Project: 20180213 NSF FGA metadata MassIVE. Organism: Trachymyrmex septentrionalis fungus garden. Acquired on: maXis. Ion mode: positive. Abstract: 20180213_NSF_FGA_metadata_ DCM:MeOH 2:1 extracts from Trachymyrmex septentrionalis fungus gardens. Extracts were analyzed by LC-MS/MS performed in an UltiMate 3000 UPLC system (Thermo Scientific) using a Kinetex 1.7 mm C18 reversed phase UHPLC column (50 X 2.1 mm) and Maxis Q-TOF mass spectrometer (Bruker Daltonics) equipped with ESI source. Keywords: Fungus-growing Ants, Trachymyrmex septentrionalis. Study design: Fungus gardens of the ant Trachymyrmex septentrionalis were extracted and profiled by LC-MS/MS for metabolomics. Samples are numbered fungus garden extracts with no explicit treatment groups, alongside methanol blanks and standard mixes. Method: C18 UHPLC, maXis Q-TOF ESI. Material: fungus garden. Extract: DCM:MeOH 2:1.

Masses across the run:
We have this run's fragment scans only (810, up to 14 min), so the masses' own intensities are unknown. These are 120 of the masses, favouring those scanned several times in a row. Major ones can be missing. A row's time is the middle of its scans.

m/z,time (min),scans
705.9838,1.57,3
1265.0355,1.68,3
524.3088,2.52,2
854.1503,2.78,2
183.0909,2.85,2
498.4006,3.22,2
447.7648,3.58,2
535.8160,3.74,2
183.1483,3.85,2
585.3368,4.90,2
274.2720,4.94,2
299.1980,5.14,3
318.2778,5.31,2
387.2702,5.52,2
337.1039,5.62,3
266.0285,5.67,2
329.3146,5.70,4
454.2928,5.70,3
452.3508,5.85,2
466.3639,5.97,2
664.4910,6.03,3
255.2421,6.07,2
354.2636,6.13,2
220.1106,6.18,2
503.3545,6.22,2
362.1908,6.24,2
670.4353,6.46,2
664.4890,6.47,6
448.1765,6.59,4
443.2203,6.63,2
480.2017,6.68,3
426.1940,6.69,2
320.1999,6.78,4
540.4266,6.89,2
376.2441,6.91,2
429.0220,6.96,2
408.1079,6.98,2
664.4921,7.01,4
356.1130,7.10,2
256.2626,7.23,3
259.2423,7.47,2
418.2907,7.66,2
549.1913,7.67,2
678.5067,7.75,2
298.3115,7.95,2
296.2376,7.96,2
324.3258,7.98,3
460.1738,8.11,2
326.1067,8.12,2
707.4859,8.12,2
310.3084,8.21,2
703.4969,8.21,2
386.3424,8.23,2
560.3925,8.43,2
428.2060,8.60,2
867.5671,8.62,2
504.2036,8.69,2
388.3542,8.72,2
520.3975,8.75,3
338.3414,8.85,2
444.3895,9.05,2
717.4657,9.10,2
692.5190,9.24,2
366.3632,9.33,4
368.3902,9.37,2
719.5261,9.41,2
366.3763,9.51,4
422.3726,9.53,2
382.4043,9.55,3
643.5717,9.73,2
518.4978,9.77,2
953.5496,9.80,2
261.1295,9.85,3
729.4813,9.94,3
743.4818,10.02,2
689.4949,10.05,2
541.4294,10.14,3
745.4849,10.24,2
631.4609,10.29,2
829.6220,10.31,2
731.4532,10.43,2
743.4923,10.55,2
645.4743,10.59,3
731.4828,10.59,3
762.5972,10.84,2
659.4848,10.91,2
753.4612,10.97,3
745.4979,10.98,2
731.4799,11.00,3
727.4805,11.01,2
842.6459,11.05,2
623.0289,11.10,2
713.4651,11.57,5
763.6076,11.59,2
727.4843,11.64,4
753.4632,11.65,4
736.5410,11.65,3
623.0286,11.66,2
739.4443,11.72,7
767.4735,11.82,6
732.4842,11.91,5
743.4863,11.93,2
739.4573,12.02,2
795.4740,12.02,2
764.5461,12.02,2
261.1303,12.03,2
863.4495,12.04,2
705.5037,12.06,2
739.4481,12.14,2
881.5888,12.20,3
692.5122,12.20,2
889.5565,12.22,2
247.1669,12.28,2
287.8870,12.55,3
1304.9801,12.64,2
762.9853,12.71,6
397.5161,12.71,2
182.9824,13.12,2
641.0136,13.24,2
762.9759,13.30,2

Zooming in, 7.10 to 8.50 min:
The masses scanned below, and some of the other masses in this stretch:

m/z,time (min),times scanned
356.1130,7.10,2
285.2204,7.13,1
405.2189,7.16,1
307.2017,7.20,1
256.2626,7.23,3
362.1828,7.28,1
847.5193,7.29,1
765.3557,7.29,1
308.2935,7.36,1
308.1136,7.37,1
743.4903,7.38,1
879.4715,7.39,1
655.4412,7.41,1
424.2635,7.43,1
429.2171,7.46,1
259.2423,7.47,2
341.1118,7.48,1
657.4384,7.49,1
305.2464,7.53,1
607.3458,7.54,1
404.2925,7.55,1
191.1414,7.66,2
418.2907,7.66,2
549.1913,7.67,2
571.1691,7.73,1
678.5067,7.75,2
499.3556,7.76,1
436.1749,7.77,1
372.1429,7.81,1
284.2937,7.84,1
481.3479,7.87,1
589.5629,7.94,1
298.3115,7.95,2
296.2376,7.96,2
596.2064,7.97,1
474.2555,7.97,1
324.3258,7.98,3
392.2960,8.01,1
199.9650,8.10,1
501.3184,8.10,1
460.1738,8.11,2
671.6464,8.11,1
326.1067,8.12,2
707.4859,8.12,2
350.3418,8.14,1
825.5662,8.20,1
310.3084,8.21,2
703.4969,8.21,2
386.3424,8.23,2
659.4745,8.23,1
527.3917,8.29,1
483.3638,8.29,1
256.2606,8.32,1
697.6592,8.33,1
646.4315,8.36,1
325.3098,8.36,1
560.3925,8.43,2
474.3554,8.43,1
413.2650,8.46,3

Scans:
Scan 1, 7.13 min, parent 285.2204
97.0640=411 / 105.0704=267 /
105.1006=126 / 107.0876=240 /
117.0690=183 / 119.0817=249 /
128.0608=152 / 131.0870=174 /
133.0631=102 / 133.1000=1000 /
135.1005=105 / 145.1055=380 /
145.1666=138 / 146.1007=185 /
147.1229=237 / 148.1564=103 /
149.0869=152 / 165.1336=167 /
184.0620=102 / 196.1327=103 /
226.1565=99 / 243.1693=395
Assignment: [M+H]+ of C20H28O; best candidate, uncertain: Lynestrenol, C#CC1(O)CCC2C3CCC4=CCCCC4C3CCC21C. Much of the strong signal is not assigned to this ion.

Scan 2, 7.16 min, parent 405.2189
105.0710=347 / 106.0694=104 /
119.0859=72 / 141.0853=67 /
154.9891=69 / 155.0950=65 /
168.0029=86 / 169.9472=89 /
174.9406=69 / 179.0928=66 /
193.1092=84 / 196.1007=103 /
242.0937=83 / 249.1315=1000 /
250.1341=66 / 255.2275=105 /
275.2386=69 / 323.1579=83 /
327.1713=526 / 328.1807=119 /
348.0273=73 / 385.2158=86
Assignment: Precursor loses C6H6 to 327.1713. By mass alone: 119.0859 C9H11+.

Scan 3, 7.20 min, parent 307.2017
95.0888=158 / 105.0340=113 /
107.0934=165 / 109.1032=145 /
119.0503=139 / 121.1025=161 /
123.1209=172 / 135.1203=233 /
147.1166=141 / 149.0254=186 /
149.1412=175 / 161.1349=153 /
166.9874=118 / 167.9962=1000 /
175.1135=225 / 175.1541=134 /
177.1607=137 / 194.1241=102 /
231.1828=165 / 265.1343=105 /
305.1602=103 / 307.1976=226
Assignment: Elutes with scan 1, and the two masses fit one molecule, C20H28O, as [M+H]+ there and [M+Na]+ here. So this ion is probably C20H28NaO+.

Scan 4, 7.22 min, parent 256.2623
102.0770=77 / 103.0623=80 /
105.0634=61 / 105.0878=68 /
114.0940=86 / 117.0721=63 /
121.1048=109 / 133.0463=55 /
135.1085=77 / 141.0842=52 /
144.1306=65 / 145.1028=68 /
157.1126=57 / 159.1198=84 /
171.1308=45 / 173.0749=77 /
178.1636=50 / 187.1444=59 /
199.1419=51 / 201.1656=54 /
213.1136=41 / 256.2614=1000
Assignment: Best ion formula, uncertain: C16H34NO+. This scan alone may not settle the call.

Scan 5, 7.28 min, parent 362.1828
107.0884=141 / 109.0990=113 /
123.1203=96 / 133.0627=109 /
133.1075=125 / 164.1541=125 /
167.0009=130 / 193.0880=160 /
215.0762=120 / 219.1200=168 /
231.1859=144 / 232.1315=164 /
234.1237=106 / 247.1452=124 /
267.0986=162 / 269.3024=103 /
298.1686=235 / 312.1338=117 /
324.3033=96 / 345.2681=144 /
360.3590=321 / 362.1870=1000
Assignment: Precursor loses CH2O2 + H2O to 298.1686.

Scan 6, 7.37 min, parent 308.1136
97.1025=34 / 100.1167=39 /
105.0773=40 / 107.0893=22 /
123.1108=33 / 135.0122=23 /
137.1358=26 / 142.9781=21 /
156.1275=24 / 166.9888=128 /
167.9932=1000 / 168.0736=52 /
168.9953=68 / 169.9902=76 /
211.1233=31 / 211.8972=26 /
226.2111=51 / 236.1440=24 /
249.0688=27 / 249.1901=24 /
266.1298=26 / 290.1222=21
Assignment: Reads as metal adduct ion. (p = 0.52)

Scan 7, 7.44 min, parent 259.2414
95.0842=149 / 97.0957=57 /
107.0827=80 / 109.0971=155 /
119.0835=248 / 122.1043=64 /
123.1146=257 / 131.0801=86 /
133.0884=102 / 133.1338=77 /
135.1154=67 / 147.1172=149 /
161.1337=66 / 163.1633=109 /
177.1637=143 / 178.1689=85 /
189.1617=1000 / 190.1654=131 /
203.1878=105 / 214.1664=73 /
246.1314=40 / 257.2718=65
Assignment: Best ion formula, uncertain: C19H31+. (p = 0.55).
Peaks:
- 189.1617 C14H21+ (C5H10 lost)
- 177.1637 C13H21+ (C6H10 lost)
- 147.1172 C11H15+
- 135.1154 C10H15+
- 95.0842 C7H11+

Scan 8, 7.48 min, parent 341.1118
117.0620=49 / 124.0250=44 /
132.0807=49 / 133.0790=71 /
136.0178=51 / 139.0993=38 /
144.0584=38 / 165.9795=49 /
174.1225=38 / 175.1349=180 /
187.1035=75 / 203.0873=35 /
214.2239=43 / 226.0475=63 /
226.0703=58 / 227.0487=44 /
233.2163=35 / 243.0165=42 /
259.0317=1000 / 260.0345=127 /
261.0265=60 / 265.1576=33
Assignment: The ion is C19H21N2S2+. This scan alone may not settle the call. Much of the strong signal is not assigned to this ion.

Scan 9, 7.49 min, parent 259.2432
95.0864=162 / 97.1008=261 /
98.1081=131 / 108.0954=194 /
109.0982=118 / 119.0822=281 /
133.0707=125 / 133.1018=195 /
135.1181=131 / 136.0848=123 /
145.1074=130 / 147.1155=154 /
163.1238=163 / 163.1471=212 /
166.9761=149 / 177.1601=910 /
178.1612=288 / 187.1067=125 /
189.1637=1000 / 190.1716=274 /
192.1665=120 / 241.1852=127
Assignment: Best ion formula, uncertain: C19H31+. Possibly formed in the source. Much of the strong signal is not assigned to this ion.

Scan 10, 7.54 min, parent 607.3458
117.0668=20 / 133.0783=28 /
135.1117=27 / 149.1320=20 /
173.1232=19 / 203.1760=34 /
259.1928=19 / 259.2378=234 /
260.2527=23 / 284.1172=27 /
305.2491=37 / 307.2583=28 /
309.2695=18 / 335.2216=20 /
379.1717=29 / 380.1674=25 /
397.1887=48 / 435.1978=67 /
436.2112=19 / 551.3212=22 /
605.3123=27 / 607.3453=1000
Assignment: By mass alone: 149.1320 C11H17+, 135.1117 C5H15N2O2+.

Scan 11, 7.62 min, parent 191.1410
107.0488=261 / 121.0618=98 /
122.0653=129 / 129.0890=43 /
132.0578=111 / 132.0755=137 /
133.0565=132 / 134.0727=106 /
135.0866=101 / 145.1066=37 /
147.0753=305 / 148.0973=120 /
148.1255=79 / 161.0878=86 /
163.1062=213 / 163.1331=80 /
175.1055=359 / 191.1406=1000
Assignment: Not annotated.

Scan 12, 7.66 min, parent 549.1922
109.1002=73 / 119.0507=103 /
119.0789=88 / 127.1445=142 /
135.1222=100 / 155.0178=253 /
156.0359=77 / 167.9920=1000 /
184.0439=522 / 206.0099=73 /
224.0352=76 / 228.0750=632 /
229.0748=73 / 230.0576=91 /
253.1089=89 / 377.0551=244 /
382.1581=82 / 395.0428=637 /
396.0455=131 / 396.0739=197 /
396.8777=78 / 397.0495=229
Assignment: C27H37N2O4S3+; most likely C27H36N2O4S3 as [M+H]+. No structure assigned. This scan alone may not settle the call. (p = 0.72).
Peaks:
- 396.0739 C18H22NO3S3+
- 395.0428 C18H19O4S3+
- 229.0748 C16H9N2+
- 206.0099 C10H8NS2+
- 167.9920 C7H6NS2+
- 155.0178 C4H11O2S2+
- 109.1002 C8H13+

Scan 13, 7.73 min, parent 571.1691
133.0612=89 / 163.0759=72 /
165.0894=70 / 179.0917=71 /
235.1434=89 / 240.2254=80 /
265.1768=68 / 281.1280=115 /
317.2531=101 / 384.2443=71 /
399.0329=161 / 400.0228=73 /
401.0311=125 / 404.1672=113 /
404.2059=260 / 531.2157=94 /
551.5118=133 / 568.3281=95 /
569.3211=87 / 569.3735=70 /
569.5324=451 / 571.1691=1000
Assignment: Comes out with scan 12, and the two masses fit one molecule, C27H36N2O4S3, as [M+H]+ there and [M+Na]+ here. Going by this scan only: Unassigned.

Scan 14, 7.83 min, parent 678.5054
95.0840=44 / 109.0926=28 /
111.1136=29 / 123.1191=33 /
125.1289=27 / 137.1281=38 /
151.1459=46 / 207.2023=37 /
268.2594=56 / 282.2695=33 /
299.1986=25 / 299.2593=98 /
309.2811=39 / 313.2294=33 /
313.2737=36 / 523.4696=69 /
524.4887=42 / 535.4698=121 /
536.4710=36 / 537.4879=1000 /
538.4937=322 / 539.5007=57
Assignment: [M+H]+ of PE 31:0, C36H72NO8P (rule-based lipid annotation). Sum composition; the individual chains are not resolved.
Peaks:
- 539.5007 C34H67O4+
- 537.4879 C34H65O4+
- 535.4698 C34H63O4+
- 523.4696 C33H63O4+
- 299.2593 C18H35O3+
- 95.0840 C7H11+

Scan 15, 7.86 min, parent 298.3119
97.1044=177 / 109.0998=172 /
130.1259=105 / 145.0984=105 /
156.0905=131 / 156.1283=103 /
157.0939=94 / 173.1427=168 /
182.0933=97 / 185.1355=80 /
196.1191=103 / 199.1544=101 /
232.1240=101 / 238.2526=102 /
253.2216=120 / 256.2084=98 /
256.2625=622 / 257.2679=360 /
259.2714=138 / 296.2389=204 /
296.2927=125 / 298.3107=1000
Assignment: Best ion formula, uncertain: C19H40NO+. This scan alone may not settle the call.

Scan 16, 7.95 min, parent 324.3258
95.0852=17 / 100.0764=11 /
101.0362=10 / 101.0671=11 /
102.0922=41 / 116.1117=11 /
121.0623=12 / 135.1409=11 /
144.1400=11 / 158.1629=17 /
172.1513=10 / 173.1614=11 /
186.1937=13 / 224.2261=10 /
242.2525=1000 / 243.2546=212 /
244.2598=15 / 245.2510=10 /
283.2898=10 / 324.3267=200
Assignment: The ion is C21H42NO+. This scan alone may not settle the call. Much of the strong signal is not assigned to this ion.

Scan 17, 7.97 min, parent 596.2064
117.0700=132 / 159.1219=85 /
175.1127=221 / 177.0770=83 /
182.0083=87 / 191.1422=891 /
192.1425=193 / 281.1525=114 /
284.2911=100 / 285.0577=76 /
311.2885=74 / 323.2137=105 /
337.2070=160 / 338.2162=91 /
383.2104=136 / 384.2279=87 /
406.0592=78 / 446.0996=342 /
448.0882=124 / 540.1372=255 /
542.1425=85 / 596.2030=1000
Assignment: By mass alone: 117.0700 C9H9+.

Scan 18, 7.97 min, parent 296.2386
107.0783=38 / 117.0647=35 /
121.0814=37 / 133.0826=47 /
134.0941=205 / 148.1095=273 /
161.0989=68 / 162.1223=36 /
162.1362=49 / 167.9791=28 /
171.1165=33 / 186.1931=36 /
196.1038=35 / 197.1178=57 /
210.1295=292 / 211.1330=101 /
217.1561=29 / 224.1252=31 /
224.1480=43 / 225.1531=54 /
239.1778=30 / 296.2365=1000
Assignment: The ion is C21H30N+. This scan alone may not settle the call.

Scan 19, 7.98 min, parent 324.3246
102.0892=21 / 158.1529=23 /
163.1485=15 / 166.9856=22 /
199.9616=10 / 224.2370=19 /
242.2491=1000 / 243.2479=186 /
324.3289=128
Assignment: C21H42NO+; most likely C21H41NO as [M+H]+. No structure assigned. (p = 0.99).
Candidates for C21H41NO [M+H]+, with the chance of each:
- CCCCCCCCCCCCCCC(=O)NC1CCCCC1 (in silico): 0.23
- none of these: 0.77
Peaks:
- 324.3289 C21H42NO+ (precursor)
- 242.2491 C15H32NO+ (C6H10 lost)

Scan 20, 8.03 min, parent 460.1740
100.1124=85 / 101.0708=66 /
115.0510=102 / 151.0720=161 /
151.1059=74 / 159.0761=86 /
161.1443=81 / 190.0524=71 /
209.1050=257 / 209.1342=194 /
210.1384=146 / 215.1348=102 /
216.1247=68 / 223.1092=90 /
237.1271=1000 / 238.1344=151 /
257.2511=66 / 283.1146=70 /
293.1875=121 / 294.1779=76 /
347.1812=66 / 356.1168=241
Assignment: Candidate ion formulas, none certain: C19H30N3O8S+ 0.09. By mass alone: 101.0708 C4H9N2O+, 100.1124 C6H14N+.

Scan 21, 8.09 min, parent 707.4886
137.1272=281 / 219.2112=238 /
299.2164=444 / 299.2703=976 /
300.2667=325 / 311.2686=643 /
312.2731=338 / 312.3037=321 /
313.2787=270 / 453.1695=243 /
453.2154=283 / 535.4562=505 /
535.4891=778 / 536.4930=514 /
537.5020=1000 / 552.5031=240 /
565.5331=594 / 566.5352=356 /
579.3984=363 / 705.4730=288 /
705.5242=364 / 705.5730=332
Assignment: Not annotated.

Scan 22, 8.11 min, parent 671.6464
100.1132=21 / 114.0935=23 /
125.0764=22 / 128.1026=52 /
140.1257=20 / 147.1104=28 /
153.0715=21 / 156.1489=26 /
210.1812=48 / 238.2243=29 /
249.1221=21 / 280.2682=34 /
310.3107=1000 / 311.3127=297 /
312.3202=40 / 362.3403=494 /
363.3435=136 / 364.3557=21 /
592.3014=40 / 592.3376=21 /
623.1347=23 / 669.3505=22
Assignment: Candidate ion formulas, none certain: C44H83N2O2+ 0.25.

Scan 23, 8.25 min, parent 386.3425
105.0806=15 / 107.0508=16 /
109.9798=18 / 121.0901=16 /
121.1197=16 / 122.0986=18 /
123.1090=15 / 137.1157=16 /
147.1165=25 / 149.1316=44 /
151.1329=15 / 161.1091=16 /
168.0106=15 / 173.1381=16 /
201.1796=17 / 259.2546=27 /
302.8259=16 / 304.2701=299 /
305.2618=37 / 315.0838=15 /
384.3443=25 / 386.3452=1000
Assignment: By mass alone: 173.1381 C7H17N4O+, 147.1165 C11H15+.

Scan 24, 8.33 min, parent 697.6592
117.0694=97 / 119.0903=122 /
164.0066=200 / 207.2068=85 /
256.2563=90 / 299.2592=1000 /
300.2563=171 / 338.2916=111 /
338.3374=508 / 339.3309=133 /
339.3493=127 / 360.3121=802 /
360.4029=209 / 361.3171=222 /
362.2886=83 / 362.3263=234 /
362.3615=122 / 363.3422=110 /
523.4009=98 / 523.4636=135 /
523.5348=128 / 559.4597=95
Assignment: The ion is C44H86N2NaO2+. Another ion of the same compound would help confirm this.

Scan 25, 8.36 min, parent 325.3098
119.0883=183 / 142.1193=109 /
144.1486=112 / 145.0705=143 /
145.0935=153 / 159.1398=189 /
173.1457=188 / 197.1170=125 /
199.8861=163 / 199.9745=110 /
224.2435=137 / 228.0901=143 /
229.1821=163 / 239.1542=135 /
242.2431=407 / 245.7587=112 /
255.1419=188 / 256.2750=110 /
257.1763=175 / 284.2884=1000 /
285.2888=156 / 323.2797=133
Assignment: Not annotated.

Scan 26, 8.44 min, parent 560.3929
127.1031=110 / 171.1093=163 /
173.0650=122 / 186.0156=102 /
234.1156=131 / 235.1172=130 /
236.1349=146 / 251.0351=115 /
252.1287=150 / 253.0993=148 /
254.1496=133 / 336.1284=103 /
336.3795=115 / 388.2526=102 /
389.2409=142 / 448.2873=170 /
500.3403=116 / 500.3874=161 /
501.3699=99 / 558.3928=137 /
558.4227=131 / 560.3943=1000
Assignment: The ion is C31H55NNaO6+. This scan alone may not settle the call.

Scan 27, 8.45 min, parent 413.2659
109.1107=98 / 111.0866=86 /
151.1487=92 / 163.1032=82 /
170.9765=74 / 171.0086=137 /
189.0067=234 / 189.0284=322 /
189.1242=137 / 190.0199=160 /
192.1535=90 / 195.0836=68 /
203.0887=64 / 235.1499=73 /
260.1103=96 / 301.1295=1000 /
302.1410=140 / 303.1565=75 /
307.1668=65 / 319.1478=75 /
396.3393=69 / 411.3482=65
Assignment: The ion is C24H38NaO4+. This scan alone may not settle the call.

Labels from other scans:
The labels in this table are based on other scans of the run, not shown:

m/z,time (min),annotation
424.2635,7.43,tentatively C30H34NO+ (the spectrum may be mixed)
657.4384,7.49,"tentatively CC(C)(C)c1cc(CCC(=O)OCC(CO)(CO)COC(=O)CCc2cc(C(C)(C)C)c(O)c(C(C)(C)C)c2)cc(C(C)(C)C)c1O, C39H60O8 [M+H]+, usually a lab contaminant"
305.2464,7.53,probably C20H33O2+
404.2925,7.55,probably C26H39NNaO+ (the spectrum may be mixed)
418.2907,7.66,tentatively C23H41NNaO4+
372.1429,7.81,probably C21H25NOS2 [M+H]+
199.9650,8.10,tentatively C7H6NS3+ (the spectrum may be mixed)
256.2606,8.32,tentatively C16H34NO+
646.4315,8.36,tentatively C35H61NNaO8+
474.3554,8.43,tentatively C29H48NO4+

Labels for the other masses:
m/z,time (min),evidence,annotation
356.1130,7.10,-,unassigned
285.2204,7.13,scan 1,"tentatively Lynestrenol, C20H28O [M+H]+ (the spectrum may be mixed)"
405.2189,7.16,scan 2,unassigned
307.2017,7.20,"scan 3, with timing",probably [M+Na]+ of the molecule that gives 285.2204 (tentatively Lynestrenol)
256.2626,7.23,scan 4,tentatively C16H34NO+
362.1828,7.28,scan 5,unassigned
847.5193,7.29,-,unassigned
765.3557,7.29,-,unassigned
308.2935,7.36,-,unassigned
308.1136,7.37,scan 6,probably a metal adduct ion
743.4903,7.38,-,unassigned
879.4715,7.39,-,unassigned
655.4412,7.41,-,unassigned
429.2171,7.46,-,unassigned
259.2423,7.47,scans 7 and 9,tentatively C19H31+
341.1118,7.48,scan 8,probably C19H21N2S2+ (the spectrum may be mixed)
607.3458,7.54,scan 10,unassigned
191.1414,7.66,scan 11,unassigned
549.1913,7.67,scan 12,probably C27H36N2O4S3 [M+H]+
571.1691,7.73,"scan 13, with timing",probably [M+Na]+ of the molecule that gives 549.1913 (C27H36N2O4S3)
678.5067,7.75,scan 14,"PE 31:0, C36H72NO8P [M+H]+"
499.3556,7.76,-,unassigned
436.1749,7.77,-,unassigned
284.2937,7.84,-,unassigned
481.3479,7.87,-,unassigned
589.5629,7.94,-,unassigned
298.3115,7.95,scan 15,tentatively C19H40NO+
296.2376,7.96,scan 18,probably C21H30N+
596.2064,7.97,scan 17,unassigned
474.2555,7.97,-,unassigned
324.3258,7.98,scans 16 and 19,probably C21H41NO [M+H]+
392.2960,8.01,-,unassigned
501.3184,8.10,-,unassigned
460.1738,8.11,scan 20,unassigned
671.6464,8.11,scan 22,unassigned
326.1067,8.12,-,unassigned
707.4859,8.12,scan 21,unassigned
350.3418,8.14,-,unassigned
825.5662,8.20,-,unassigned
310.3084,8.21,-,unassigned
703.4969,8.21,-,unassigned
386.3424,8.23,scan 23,unassigned
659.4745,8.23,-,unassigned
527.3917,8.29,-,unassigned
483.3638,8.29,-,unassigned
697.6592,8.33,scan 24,probably C44H86N2NaO2+
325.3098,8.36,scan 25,unassigned
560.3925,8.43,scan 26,probably C31H55NNaO6+
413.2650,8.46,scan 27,probably C24H38NaO4+

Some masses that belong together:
- At 7.13 min, 2 masses probably come from one molecule, tentatively Lynestrenol (C20H28O): 285.2204 [M+H]+ and 307.2017 [M+Na]+.
- At 7.67 min, 2 masses probably come from one molecule, C27H36N2O4S3: 549.1913 [M+H]+ and 571.1691 [M+Na]+.